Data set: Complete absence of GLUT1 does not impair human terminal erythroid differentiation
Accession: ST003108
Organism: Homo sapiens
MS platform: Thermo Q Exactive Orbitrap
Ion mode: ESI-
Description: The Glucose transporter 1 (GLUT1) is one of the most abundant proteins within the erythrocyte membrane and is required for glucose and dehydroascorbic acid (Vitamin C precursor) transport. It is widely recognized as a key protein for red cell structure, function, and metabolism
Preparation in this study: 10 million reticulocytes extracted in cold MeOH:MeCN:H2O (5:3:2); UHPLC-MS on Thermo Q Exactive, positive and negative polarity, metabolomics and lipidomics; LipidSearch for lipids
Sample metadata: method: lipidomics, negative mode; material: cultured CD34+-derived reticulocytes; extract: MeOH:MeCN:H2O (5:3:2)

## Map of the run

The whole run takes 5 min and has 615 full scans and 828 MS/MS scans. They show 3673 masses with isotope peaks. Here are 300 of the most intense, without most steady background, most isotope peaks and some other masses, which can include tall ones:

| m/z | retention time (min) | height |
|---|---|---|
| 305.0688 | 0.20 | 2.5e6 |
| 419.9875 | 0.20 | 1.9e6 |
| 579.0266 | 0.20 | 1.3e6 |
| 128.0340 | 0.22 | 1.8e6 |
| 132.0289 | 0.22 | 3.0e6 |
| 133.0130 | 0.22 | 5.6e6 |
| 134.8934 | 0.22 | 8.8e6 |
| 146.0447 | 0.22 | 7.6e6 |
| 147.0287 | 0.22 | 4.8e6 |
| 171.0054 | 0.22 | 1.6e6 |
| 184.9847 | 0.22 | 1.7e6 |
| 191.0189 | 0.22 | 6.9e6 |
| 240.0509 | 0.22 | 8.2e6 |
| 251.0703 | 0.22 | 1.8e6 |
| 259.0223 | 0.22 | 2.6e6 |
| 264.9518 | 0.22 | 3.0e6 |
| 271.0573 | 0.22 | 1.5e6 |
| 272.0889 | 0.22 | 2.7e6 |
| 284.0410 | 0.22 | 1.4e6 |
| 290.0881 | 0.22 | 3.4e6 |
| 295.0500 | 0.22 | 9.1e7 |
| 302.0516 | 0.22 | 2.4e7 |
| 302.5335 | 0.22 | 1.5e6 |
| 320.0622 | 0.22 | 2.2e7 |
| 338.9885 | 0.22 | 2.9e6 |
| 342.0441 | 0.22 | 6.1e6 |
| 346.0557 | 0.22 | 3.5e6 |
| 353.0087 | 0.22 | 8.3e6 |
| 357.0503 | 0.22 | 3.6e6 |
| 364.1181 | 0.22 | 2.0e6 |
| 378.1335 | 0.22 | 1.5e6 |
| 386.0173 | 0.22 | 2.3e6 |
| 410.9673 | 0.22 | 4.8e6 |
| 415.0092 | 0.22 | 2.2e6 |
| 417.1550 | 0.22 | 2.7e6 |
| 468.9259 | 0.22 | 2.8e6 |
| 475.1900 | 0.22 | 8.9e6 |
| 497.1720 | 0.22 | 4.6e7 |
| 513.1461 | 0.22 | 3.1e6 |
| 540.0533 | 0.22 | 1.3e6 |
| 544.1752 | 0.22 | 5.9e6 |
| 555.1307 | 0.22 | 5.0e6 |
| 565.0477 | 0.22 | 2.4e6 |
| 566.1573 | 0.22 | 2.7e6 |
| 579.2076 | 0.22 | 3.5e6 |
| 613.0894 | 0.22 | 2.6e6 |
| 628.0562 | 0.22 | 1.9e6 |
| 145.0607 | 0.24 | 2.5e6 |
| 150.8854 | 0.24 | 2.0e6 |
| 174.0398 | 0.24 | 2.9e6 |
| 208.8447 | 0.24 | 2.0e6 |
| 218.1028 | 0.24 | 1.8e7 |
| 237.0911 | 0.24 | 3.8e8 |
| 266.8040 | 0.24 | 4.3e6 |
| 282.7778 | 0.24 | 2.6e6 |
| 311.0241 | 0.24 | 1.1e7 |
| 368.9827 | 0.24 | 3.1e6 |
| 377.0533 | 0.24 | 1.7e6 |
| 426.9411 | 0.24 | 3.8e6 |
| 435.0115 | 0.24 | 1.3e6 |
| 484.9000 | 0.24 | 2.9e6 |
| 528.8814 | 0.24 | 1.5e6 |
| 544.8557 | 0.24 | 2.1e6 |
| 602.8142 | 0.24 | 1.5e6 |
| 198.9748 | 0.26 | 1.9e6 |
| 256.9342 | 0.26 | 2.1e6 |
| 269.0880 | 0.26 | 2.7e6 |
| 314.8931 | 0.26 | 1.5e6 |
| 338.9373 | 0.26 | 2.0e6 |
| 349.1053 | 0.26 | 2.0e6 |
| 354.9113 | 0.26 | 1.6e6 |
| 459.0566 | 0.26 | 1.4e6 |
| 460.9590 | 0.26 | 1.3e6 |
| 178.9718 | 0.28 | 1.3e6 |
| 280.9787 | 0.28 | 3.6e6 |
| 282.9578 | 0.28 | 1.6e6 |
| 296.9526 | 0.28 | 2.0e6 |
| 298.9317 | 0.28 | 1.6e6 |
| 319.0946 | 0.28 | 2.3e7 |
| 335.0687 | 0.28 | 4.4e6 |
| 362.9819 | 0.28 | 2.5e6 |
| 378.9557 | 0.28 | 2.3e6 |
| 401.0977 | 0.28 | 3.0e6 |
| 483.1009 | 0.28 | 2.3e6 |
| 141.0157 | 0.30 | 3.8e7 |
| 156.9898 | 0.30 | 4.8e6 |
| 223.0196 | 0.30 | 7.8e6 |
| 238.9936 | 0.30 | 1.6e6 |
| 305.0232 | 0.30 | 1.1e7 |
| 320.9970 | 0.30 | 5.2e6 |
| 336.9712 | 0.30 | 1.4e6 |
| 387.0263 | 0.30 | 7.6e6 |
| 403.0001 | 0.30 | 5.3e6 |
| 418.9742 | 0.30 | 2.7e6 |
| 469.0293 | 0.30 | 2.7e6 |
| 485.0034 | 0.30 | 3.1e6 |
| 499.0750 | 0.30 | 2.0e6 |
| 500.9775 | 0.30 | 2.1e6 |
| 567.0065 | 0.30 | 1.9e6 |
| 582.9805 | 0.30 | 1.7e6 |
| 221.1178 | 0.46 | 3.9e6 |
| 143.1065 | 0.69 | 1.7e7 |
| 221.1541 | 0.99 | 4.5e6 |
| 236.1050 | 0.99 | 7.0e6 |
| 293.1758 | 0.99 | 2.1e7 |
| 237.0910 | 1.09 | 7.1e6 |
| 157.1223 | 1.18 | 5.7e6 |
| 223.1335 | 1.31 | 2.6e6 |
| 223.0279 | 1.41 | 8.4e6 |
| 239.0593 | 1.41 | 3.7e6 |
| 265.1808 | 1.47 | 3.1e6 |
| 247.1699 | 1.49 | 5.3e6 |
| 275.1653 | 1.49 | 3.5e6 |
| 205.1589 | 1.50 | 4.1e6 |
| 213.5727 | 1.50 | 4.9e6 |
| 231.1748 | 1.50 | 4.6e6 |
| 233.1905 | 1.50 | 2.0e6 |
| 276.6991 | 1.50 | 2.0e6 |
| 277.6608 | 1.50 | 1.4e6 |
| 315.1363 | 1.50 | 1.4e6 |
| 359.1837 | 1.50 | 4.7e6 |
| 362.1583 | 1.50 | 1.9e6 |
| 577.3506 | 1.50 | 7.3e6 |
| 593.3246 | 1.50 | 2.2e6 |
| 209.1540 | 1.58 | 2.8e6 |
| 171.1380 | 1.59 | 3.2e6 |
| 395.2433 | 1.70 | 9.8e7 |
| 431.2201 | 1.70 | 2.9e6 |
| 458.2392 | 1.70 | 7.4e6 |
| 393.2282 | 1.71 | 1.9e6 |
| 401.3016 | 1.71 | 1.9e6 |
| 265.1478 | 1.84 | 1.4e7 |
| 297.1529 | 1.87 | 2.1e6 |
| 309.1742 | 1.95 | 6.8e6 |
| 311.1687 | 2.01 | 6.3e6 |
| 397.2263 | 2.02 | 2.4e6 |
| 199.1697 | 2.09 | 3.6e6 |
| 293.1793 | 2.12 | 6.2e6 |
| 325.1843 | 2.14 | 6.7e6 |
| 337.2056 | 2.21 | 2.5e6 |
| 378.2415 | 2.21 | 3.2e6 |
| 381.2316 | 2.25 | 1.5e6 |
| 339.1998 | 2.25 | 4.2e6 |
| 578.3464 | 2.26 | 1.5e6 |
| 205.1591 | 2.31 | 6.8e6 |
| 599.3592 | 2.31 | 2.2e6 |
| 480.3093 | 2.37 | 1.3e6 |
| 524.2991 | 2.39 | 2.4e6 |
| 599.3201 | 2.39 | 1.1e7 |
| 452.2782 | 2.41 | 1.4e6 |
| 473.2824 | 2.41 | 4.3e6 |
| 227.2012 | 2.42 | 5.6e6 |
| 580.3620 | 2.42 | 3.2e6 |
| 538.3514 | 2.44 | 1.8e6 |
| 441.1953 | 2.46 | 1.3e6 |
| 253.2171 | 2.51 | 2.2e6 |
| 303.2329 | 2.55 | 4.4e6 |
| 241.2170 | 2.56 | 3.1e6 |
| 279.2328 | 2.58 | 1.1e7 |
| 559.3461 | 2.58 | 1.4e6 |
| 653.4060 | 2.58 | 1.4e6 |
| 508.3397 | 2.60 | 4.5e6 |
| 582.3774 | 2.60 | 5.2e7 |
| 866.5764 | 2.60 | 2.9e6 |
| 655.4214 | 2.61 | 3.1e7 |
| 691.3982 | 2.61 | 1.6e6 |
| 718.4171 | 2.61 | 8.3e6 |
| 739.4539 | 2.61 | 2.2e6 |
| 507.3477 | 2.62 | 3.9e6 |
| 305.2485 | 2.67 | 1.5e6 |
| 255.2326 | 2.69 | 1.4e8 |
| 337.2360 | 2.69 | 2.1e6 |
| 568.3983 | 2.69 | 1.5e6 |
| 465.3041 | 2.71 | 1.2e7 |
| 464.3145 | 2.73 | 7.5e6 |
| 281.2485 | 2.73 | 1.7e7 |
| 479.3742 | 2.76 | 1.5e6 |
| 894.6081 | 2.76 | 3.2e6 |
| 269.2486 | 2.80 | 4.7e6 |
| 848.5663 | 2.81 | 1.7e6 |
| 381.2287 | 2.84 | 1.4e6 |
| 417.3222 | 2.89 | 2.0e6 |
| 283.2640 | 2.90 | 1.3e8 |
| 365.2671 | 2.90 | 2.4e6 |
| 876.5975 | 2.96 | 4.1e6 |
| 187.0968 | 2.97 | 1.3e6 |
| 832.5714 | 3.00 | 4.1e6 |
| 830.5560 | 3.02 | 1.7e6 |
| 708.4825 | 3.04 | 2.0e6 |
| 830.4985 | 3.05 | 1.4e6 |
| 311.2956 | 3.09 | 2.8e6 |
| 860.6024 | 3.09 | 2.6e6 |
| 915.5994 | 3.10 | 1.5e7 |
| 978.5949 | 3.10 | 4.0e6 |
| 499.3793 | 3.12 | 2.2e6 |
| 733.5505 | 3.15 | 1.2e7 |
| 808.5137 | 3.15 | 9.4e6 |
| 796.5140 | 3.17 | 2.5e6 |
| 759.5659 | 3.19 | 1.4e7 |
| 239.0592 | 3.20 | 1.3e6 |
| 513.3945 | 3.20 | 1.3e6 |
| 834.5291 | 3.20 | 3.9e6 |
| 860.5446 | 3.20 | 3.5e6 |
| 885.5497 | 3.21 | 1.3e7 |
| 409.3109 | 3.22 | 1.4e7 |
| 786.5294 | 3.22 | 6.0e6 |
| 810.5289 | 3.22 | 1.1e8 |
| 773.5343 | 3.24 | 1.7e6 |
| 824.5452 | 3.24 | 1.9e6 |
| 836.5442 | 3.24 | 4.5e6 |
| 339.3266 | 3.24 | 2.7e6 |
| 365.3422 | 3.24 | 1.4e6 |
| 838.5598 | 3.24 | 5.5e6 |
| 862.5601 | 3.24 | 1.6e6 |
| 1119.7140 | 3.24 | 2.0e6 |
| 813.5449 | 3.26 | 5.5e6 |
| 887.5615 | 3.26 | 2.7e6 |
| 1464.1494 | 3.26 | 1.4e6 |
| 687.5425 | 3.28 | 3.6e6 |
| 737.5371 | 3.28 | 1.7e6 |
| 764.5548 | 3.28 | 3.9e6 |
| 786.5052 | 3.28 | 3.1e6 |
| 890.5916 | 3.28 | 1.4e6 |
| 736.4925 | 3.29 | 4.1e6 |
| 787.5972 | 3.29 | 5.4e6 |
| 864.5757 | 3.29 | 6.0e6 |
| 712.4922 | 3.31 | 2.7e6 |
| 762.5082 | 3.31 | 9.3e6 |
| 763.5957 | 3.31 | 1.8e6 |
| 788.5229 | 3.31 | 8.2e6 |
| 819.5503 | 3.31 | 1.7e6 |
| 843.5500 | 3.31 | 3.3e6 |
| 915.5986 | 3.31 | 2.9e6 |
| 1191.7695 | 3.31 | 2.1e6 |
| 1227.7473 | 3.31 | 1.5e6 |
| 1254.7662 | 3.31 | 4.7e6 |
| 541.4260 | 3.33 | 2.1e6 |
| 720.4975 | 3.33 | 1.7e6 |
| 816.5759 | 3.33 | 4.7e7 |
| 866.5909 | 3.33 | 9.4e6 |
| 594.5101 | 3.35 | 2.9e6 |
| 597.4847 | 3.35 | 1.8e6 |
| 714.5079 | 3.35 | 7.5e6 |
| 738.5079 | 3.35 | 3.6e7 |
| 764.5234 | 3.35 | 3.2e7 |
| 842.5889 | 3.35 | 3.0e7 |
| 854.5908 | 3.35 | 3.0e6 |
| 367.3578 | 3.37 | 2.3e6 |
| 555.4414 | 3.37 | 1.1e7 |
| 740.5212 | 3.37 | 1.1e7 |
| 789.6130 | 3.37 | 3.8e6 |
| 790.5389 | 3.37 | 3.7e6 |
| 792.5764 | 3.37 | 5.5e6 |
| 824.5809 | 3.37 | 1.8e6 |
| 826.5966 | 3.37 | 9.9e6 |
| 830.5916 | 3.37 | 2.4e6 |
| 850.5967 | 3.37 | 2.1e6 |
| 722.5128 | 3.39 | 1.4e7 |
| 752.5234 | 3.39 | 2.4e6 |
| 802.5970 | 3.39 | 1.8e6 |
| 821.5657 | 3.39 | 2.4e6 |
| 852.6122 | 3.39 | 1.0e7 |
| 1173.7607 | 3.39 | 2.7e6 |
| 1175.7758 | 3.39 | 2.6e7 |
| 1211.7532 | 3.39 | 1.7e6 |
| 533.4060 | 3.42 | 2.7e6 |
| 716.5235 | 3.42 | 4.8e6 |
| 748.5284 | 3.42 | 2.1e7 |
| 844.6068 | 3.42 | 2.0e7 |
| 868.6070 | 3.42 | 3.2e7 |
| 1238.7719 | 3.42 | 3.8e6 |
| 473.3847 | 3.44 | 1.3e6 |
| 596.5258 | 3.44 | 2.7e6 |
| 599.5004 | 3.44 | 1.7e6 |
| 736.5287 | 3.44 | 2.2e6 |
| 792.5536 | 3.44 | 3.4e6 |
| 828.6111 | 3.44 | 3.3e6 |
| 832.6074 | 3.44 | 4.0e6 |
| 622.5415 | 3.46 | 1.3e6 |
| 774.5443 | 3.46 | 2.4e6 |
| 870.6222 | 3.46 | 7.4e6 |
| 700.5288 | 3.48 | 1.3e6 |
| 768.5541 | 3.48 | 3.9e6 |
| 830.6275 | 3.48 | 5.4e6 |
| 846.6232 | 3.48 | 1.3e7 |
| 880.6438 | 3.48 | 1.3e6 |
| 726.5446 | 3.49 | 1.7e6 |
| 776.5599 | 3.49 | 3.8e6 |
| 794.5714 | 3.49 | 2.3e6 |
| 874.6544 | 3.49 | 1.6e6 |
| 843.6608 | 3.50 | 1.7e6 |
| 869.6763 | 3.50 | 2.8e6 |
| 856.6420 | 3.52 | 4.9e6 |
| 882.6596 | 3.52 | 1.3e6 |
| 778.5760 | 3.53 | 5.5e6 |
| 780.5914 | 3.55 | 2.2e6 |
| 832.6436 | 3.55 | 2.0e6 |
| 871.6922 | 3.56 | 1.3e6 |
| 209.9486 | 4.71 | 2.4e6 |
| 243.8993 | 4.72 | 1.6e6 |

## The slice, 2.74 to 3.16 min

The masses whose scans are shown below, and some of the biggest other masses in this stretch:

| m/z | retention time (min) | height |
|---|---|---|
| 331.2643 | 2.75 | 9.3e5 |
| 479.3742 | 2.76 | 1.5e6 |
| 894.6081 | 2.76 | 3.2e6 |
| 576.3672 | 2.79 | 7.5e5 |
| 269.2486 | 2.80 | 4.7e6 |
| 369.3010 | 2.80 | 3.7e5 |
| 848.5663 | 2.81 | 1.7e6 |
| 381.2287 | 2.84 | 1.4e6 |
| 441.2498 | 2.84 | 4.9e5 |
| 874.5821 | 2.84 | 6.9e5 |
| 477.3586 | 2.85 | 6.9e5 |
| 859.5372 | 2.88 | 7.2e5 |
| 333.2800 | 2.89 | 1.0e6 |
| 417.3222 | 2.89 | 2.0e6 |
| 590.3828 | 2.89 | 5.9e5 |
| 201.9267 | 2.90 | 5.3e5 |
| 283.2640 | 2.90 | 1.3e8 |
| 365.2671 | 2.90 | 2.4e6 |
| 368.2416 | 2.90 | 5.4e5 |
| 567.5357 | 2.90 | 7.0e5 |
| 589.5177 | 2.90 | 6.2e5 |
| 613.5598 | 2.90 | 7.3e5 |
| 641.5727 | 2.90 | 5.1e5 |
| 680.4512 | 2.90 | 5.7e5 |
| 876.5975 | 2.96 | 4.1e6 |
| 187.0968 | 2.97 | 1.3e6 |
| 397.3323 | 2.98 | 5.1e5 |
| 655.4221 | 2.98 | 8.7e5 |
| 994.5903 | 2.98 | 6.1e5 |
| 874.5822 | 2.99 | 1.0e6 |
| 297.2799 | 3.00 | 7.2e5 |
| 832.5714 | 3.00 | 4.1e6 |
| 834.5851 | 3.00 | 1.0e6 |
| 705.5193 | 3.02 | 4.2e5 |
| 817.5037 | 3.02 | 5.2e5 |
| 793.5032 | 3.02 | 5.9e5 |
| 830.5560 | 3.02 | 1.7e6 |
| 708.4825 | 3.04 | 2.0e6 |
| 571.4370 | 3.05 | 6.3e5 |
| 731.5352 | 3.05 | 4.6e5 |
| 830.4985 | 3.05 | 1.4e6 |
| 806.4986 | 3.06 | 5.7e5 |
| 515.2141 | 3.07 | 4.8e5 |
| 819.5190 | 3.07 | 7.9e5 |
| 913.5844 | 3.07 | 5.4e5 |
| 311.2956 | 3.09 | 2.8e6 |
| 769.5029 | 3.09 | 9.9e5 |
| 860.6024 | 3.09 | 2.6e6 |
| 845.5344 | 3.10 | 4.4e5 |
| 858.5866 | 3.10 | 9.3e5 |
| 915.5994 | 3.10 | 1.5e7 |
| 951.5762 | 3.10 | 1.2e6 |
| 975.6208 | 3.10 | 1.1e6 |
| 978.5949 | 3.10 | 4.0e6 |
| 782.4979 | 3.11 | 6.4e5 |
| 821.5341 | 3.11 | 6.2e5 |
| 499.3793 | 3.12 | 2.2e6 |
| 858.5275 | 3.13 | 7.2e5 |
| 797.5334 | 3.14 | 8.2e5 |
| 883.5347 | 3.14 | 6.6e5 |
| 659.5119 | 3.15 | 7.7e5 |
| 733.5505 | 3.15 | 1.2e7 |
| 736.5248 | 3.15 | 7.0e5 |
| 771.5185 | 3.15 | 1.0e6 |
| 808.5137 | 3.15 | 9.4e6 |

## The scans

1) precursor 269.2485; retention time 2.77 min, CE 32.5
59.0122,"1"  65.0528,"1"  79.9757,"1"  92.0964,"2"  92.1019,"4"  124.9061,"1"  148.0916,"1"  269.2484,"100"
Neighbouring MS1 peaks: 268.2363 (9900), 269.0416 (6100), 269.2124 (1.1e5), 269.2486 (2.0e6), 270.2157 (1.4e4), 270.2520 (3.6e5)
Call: Tentative composition C17H33O2-.

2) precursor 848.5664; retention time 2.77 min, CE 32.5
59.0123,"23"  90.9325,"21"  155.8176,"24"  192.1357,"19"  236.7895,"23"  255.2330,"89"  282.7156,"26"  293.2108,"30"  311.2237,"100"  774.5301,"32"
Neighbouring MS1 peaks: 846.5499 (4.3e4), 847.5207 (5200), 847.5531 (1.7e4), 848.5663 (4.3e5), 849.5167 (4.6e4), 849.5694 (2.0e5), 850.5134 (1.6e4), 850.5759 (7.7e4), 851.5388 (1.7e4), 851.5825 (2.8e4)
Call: Ion formula C44H83NO12P-; adduct and structure open. Estimated probability 0.99.
Peaks:
  255.2330 C16H31O2-
  293.2108 C18H29O3-
  311.2237 C21H29NO-•

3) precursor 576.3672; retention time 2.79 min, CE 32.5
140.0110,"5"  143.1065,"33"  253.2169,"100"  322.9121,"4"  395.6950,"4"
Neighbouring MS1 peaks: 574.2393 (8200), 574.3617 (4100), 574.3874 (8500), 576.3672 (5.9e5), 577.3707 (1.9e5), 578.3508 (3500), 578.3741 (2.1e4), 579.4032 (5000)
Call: Fragments are those of a phosphatidylethanolamine. Mass fits PE 8:0_16:1, C29H56NO8P, as [M-H]-.
Peaks:
  140.0110 C2H7NO4P-
  143.1065 C8H15O2-
  253.2169 C16H29O2-

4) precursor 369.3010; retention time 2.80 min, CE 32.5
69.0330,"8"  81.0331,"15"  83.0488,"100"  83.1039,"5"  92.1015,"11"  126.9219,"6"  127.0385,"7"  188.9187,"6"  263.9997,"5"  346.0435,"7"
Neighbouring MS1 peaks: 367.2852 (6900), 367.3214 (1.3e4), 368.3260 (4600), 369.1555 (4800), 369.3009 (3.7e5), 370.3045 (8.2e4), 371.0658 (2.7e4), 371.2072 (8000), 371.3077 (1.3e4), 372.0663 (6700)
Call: Ion C22H41O4-, likely [M-H]- of C22H42O4; structure open.

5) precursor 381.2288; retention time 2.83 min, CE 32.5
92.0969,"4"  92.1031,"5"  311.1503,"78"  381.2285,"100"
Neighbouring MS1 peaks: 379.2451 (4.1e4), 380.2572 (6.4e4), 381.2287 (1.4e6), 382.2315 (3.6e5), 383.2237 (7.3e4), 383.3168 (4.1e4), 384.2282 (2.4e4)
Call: Candidate ion formulas, none certain: C18H34FO7-, score 0.91. If right, neutral C18H35FO7, [M-H]-. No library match.

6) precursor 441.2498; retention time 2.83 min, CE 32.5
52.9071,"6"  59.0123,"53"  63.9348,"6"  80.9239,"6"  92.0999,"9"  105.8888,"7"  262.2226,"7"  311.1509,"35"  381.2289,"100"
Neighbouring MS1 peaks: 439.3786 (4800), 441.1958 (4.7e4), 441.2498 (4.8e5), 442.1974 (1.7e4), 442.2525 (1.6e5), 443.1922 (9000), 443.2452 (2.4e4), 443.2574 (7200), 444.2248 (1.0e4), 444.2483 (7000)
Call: Tentative composition C23H37O8-. This ion alone may not settle the call.

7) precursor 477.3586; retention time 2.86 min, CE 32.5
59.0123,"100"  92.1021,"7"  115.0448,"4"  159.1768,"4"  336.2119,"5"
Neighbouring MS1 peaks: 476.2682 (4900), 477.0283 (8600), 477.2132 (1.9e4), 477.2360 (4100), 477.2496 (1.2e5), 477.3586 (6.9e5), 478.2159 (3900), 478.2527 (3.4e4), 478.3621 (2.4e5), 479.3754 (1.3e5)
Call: Tentative composition C29H49O5-. Much of the strong signal is not assigned to this ion.

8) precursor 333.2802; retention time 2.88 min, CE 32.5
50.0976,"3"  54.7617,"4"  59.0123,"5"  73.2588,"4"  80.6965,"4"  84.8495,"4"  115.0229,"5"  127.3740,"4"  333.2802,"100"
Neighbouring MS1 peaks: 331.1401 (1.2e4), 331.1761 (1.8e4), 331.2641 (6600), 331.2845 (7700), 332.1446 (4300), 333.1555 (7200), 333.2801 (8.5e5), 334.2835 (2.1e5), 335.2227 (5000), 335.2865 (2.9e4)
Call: Tentative composition C22H37O2-. A better scan would help confirm this.

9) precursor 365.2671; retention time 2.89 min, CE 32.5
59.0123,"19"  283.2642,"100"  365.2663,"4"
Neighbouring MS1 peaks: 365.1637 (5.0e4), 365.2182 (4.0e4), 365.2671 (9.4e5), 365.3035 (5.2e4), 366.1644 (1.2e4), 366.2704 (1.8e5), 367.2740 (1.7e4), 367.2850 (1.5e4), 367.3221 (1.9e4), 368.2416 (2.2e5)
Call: Tentative composition C20H38NaO4-. This ion alone may not settle the call. Estimated probability 0.81.
Peaks:
  283.2642 C18H35O2- (C2H3NaO2 lost)
  365.2663 C20H38NaO4- precursor

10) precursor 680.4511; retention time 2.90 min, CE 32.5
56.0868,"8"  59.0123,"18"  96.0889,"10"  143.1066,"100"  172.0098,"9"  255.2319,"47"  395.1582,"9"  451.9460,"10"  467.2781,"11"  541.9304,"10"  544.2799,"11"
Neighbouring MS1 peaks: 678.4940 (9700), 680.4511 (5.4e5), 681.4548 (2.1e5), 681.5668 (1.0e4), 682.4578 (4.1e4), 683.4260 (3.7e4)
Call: Tentative composition C34H67NO10P-. A better scan would help confirm this. Estimated probability 0.79.
Peaks:
  143.1066 C8H15O2-
  255.2319 C16H31O2-
  467.2781 C22H44O8P-

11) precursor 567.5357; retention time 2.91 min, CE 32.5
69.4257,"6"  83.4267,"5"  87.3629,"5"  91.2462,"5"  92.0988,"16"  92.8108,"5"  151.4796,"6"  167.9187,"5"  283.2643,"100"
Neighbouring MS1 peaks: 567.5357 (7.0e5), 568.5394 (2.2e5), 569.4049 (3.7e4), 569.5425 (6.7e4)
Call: Ion formula C36H71O4-; adduct and structure open. Estimated probability 0.98.
Peaks:
  283.2643 C18H35O2-

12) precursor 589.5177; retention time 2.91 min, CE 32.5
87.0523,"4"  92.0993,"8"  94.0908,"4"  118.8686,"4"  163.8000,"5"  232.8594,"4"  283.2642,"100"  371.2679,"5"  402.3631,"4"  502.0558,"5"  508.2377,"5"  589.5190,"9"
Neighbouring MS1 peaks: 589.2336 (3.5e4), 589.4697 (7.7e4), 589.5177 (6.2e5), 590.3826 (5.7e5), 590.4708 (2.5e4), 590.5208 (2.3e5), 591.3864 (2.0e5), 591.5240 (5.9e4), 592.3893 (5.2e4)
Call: Ion formula C36H70NaO4-; adduct and structure open. This ion alone may not settle the call. Estimated probability 0.96.
Peaks:
  283.2642 C18H35O2-
  589.5190 C36H70NaO4- precursor

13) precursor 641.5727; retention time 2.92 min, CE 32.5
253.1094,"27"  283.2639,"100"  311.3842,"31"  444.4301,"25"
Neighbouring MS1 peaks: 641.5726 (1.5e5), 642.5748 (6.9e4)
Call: Tentative composition C39H77O6-. Estimated probability 0.73.
Peaks:
  283.2639 C18H35O2-

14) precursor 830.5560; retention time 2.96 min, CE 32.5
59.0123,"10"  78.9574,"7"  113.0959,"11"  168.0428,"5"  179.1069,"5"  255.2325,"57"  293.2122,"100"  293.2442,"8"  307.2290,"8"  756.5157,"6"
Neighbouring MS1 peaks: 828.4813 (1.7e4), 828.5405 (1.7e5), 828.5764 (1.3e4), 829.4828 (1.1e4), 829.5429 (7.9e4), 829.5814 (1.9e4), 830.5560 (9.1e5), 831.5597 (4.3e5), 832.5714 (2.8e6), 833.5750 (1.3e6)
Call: Tentative composition C44H81NO11P-. Estimated probability 0.75.
Peaks:
  113.0959 C7H13O-
  168.0428 C4H11NO4P-
  179.1069 C11H15O2-
  255.2325 C16H31O2-
  293.2122 C18H29O3-
  756.5157 C41H75NO9P- (C3H6O2 lost)

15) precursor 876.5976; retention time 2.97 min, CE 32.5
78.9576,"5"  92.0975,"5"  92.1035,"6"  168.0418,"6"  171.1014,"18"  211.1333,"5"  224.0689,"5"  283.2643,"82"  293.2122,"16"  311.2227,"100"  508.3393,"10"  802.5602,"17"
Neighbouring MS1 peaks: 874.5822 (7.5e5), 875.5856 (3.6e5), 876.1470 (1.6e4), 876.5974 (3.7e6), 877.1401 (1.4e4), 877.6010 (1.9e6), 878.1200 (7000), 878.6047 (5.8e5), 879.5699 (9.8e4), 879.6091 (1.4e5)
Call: Ion C46H87NO12P-, likely [M+CH3COO]- of C44H84NO10P; structure open. Estimated probability 0.94. Likely class: Glycerophospholipids.
Peaks:
  168.0418 C4H11NO4P-
  171.1014 C9H15O3-
  211.1333 C12H19O3-
  224.0689 C7H15NO5P-
  283.2643 C18H35O2-
  293.2122 C18H29O3-
  311.2227 C18H31O4-
  508.3393 C25H51NO7P-
  802.5602 C43H81NO10P- (C3H6O2 lost)

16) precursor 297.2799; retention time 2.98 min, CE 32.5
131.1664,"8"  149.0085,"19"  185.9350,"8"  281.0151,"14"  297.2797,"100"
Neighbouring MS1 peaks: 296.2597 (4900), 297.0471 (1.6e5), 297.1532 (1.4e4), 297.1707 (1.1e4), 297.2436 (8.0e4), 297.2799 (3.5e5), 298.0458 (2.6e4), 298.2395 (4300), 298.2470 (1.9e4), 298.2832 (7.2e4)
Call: Ion formula C19H37O2-; adduct and structure open.

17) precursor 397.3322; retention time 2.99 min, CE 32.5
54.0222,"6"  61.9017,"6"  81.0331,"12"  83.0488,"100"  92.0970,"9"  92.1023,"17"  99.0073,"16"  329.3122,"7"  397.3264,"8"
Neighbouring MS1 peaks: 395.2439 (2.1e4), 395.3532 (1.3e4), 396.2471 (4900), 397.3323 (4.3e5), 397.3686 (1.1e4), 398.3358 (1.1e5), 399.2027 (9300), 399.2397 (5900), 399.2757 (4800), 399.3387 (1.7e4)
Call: Ion formula C24H45O4-; adduct and structure open. A better scan would help confirm this.

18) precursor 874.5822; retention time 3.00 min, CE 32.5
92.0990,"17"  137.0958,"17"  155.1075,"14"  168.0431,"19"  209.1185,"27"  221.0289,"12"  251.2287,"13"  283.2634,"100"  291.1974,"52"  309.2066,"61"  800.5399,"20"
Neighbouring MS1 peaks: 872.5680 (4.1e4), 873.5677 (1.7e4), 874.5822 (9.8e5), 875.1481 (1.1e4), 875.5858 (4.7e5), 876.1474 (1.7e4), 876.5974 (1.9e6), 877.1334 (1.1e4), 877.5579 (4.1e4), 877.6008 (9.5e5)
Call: Ion C46H85NO12P-, likely [M+CH3COO]- of C44H82NO10P; structure open. Estimated probability 0.89. Likely class: Glycerophospholipids.
Peaks:
  155.1075 C9H15O2-
  168.0431 C4H11NO4P-
  209.1185 C12H17O3-
  221.0289 C7H9O8-
  283.2634 C18H35O2-
  309.2066 C18H29O4-

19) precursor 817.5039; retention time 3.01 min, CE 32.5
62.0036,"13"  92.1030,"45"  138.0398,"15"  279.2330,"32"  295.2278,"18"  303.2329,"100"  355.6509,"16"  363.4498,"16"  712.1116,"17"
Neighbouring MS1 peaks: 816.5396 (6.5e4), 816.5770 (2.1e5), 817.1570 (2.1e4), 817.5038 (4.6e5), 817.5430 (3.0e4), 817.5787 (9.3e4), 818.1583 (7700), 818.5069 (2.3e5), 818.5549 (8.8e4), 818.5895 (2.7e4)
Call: Ion C46H74O10P-, likely [M-H]- of C46H75O10P; structure open. A better scan would help confirm this. Estimated probability 0.75.
Peaks:
  279.2330 C18H31O2-
  295.2278 C18H31O3-
  303.2329 C20H31O2-

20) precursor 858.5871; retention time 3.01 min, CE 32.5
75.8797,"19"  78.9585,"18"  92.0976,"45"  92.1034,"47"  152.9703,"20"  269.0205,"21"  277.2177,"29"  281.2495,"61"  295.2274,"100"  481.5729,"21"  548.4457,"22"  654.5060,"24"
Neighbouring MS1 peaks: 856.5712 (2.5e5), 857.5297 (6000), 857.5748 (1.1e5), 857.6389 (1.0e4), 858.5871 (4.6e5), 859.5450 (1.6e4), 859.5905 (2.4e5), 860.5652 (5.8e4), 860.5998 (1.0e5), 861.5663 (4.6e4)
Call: Tentatively the lipid PC 36:3;O (C44H82NO9P, [M+CH3COO]-).

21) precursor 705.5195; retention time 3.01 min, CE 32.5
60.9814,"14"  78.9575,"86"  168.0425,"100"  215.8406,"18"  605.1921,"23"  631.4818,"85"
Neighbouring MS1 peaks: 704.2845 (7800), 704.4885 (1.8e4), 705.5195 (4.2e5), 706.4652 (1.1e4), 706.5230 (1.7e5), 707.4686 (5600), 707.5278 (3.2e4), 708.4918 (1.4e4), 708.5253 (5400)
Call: Ion formula C37H74N2O8P-; adduct and structure open. Estimated probability 1.00. Likely class: Sphingolipids.
Peaks:
  168.0425 C4H11NO4P-
  631.4818 C34H68N2O6P- (C3H6O2 lost)

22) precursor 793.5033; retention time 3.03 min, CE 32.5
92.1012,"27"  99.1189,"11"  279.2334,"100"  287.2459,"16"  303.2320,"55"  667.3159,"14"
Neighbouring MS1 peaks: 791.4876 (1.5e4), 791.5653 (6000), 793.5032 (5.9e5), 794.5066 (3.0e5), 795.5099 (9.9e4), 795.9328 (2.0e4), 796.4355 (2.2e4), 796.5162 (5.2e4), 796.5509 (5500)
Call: Tentative composition C44H74O10P-.

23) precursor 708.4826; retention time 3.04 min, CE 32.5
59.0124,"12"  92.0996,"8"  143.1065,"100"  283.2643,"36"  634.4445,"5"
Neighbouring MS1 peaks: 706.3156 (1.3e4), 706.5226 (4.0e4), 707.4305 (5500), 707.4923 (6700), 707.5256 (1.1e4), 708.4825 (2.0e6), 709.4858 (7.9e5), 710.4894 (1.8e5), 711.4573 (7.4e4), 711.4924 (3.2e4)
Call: phosphatidylcholine; PC 8:0_18:0; C34H68NO8P; [M+CH3COO]-.
Peaks:
  143.1065 C8H15O2-
  283.2643 C18H35O2-
  634.4445 C33H65NO8P- (C3H6O2 lost)

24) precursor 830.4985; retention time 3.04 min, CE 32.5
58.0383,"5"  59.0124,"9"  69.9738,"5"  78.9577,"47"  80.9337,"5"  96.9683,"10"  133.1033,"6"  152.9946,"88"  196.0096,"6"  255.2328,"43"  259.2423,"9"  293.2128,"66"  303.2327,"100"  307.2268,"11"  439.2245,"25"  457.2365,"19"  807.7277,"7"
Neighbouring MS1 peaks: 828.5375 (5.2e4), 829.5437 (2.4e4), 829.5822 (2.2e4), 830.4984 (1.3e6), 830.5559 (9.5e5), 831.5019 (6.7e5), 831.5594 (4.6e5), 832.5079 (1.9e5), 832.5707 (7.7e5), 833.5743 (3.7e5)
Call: Ion C46H73NO10P-, likely [M-H]- of C46H74NO10P; structure open. Estimated probability 0.93. Likely class: Glycerophospholipids.
Peaks:
  152.9946 C3H6O5P-
  255.2328 C16H31O2-
  259.2423 C19H31-
  303.2327 C20H31O2-
  307.2268 C19H31O3-
  439.2245 C23H36O6P-
  457.2365 C26H36NO4P-•

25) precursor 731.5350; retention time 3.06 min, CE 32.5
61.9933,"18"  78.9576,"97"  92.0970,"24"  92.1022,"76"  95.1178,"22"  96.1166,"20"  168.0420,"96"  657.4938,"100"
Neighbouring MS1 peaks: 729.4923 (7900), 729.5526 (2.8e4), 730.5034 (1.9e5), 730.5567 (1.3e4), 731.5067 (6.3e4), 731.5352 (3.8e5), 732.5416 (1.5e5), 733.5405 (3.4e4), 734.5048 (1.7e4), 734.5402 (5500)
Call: Ion formula C39H76N2O8P-; adduct and structure open.

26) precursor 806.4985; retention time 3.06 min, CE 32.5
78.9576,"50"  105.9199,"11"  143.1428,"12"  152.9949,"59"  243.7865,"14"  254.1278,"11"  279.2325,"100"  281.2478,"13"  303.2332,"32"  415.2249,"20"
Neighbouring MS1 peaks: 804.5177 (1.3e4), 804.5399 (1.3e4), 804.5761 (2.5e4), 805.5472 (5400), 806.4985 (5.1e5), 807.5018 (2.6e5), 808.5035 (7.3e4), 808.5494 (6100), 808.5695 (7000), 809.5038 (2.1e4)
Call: Ion C44H73NO10P-, likely [M-H]- of C44H74NO10P; structure open. Estimated probability 0.93.
Peaks:
  143.1428 C9H19O-
  152.9949 C3H6O5P-
  279.2325 C18H31O2-
  281.2478 C18H33O2-
  415.2249 C21H36O6P-

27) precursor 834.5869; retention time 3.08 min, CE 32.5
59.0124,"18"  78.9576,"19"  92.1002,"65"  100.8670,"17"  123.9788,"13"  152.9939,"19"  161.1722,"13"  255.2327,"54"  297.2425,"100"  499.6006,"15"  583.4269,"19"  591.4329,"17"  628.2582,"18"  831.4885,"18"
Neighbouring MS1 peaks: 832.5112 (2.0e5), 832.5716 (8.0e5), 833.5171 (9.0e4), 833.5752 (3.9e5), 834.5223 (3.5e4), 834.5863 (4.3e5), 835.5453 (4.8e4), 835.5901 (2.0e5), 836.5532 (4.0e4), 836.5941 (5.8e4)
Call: Tentative composition C44H85NO11P-.

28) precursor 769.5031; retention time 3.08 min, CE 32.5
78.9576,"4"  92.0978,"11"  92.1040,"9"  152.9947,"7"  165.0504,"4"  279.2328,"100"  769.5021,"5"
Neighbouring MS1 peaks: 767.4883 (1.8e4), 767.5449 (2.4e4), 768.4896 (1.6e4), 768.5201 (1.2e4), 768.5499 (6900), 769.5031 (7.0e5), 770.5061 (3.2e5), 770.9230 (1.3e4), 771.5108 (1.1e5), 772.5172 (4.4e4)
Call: Fragments are those of a phosphatidylglycerol (or its isomer BMP). Mass fits PG 18:2_18:2, C42H75O10P, as [M-H]-.
Peaks:
  152.9947 C3H6O5P-
  279.2328 C18H31O2-
  769.5021 C42H74O10P- precursor

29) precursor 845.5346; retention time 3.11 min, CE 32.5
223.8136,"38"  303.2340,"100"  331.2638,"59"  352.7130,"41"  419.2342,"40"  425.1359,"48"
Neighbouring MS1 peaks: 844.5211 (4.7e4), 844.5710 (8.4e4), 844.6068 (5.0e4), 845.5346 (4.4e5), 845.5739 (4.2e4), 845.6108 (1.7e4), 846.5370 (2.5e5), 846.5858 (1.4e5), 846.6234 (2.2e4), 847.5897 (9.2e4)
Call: Tentative composition C48H78O10P-.

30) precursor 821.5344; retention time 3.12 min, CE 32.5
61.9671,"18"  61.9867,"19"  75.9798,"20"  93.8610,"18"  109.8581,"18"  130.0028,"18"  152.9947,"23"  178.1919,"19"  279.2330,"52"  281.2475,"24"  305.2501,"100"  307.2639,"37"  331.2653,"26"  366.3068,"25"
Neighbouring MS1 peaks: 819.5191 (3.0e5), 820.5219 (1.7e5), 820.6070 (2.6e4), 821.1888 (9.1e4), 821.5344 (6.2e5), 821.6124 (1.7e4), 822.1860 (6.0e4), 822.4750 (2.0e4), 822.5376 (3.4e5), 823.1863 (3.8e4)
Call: Fragments are those of a phosphatidylglycerol (or its isomer BMP). Mass fits PG 18:2_22:4, C46H79O10P, as [M-H]-.
Peaks:
  152.9947 C3H6O5P-
  279.2330 C18H31O2-
  281.2475 C18H33O2-
  307.2639 C20H35O2-

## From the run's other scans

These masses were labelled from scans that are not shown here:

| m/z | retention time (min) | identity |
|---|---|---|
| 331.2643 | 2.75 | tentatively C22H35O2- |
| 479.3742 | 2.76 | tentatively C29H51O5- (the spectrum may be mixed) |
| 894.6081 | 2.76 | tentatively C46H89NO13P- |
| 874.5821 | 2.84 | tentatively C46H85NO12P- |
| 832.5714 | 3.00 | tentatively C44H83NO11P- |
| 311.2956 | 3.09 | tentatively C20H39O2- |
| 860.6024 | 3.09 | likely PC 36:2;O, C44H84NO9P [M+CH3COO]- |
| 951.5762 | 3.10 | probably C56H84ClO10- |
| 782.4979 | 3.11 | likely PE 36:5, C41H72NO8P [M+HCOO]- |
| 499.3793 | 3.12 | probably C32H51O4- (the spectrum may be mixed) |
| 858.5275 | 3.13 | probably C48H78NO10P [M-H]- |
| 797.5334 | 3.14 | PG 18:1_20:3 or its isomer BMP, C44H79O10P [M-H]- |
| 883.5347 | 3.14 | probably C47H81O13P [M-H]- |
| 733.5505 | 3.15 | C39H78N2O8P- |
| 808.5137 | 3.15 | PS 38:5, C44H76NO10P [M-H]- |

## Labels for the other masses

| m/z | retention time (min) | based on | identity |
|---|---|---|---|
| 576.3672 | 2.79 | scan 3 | PE 8:0_16:1, C29H56NO8P [M-H]- |
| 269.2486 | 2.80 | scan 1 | tentatively C17H33O2- |
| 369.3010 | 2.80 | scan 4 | probably C22H42O4 [M-H]- |
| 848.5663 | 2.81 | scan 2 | C44H83NO12P- |
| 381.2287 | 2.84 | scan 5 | unknown |
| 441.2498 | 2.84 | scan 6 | tentatively C23H37O8- |
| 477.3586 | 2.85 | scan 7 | tentatively C29H49O5- (the spectrum may be mixed) |
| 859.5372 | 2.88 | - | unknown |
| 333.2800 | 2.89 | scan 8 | tentatively C22H37O2- |
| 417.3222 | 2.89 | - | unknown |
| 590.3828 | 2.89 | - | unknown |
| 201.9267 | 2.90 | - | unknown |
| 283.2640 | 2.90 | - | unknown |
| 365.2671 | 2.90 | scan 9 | tentatively C20H38NaO4- |
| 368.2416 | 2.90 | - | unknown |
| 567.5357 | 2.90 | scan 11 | C36H71O4- |
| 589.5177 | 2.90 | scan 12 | probably C36H70NaO4- |
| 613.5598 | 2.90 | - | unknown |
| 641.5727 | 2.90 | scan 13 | tentatively C39H77O6- |
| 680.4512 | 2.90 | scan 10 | tentatively C34H67NO10P- |
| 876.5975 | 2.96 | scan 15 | probably C44H84NO10P [M+CH3COO]- |
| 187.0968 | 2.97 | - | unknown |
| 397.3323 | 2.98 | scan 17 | probably C24H45O4- |
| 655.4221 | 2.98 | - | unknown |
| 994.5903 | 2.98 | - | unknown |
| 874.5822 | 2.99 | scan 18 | probably C44H82NO10P [M+CH3COO]- |
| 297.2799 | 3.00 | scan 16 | probably C19H37O2- |
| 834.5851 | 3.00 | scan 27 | tentatively C44H85NO11P- |
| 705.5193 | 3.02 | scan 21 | C37H74N2O8P- |
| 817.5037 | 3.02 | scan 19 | probably C46H75O10P [M-H]- |
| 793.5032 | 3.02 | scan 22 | tentatively C44H74O10P- |
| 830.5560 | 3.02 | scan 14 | tentatively C44H81NO11P- |
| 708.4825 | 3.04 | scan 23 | PC 8:0_18:0, C34H68NO8P [M+CH3COO]- |
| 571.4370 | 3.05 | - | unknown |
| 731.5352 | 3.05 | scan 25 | probably C39H76N2O8P- |
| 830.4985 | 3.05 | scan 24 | probably C46H74NO10P [M-H]- |
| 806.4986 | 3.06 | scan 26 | probably C44H74NO10P [M-H]- |
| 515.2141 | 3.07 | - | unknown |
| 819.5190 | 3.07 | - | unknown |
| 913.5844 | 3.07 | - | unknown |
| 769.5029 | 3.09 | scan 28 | PG 18:2_18:2 or its isomer BMP, C42H75O10P [M-H]- |
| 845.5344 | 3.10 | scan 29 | tentatively C48H78O10P- |
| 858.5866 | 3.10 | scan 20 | tentatively PC 36:3;O, C44H82NO9P [M+CH3COO]- |
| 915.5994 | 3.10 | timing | probably [M-H]- of the molecule that gives 951.5762 (C56H84O10) |
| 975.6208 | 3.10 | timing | probably [M+CH3COO]- of the molecule that gives 951.5762 (C56H84O10) |
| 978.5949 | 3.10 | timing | probably [M+NO3]- of the molecule that gives 951.5762 (C56H84O10) |
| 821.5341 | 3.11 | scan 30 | PG 18:2_22:4 or its isomer BMP, C46H79O10P [M-H]- |
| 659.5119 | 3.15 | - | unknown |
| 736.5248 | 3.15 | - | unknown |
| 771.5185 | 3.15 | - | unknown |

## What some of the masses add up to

- At 3.10 min, 4 masses probably come from one molecule, C56H84O10: 951.5762 [M+Cl]-, 915.5994 [M-H]-, 975.6208 [M+CH3COO]- and 978.5949 [M+NO3]-.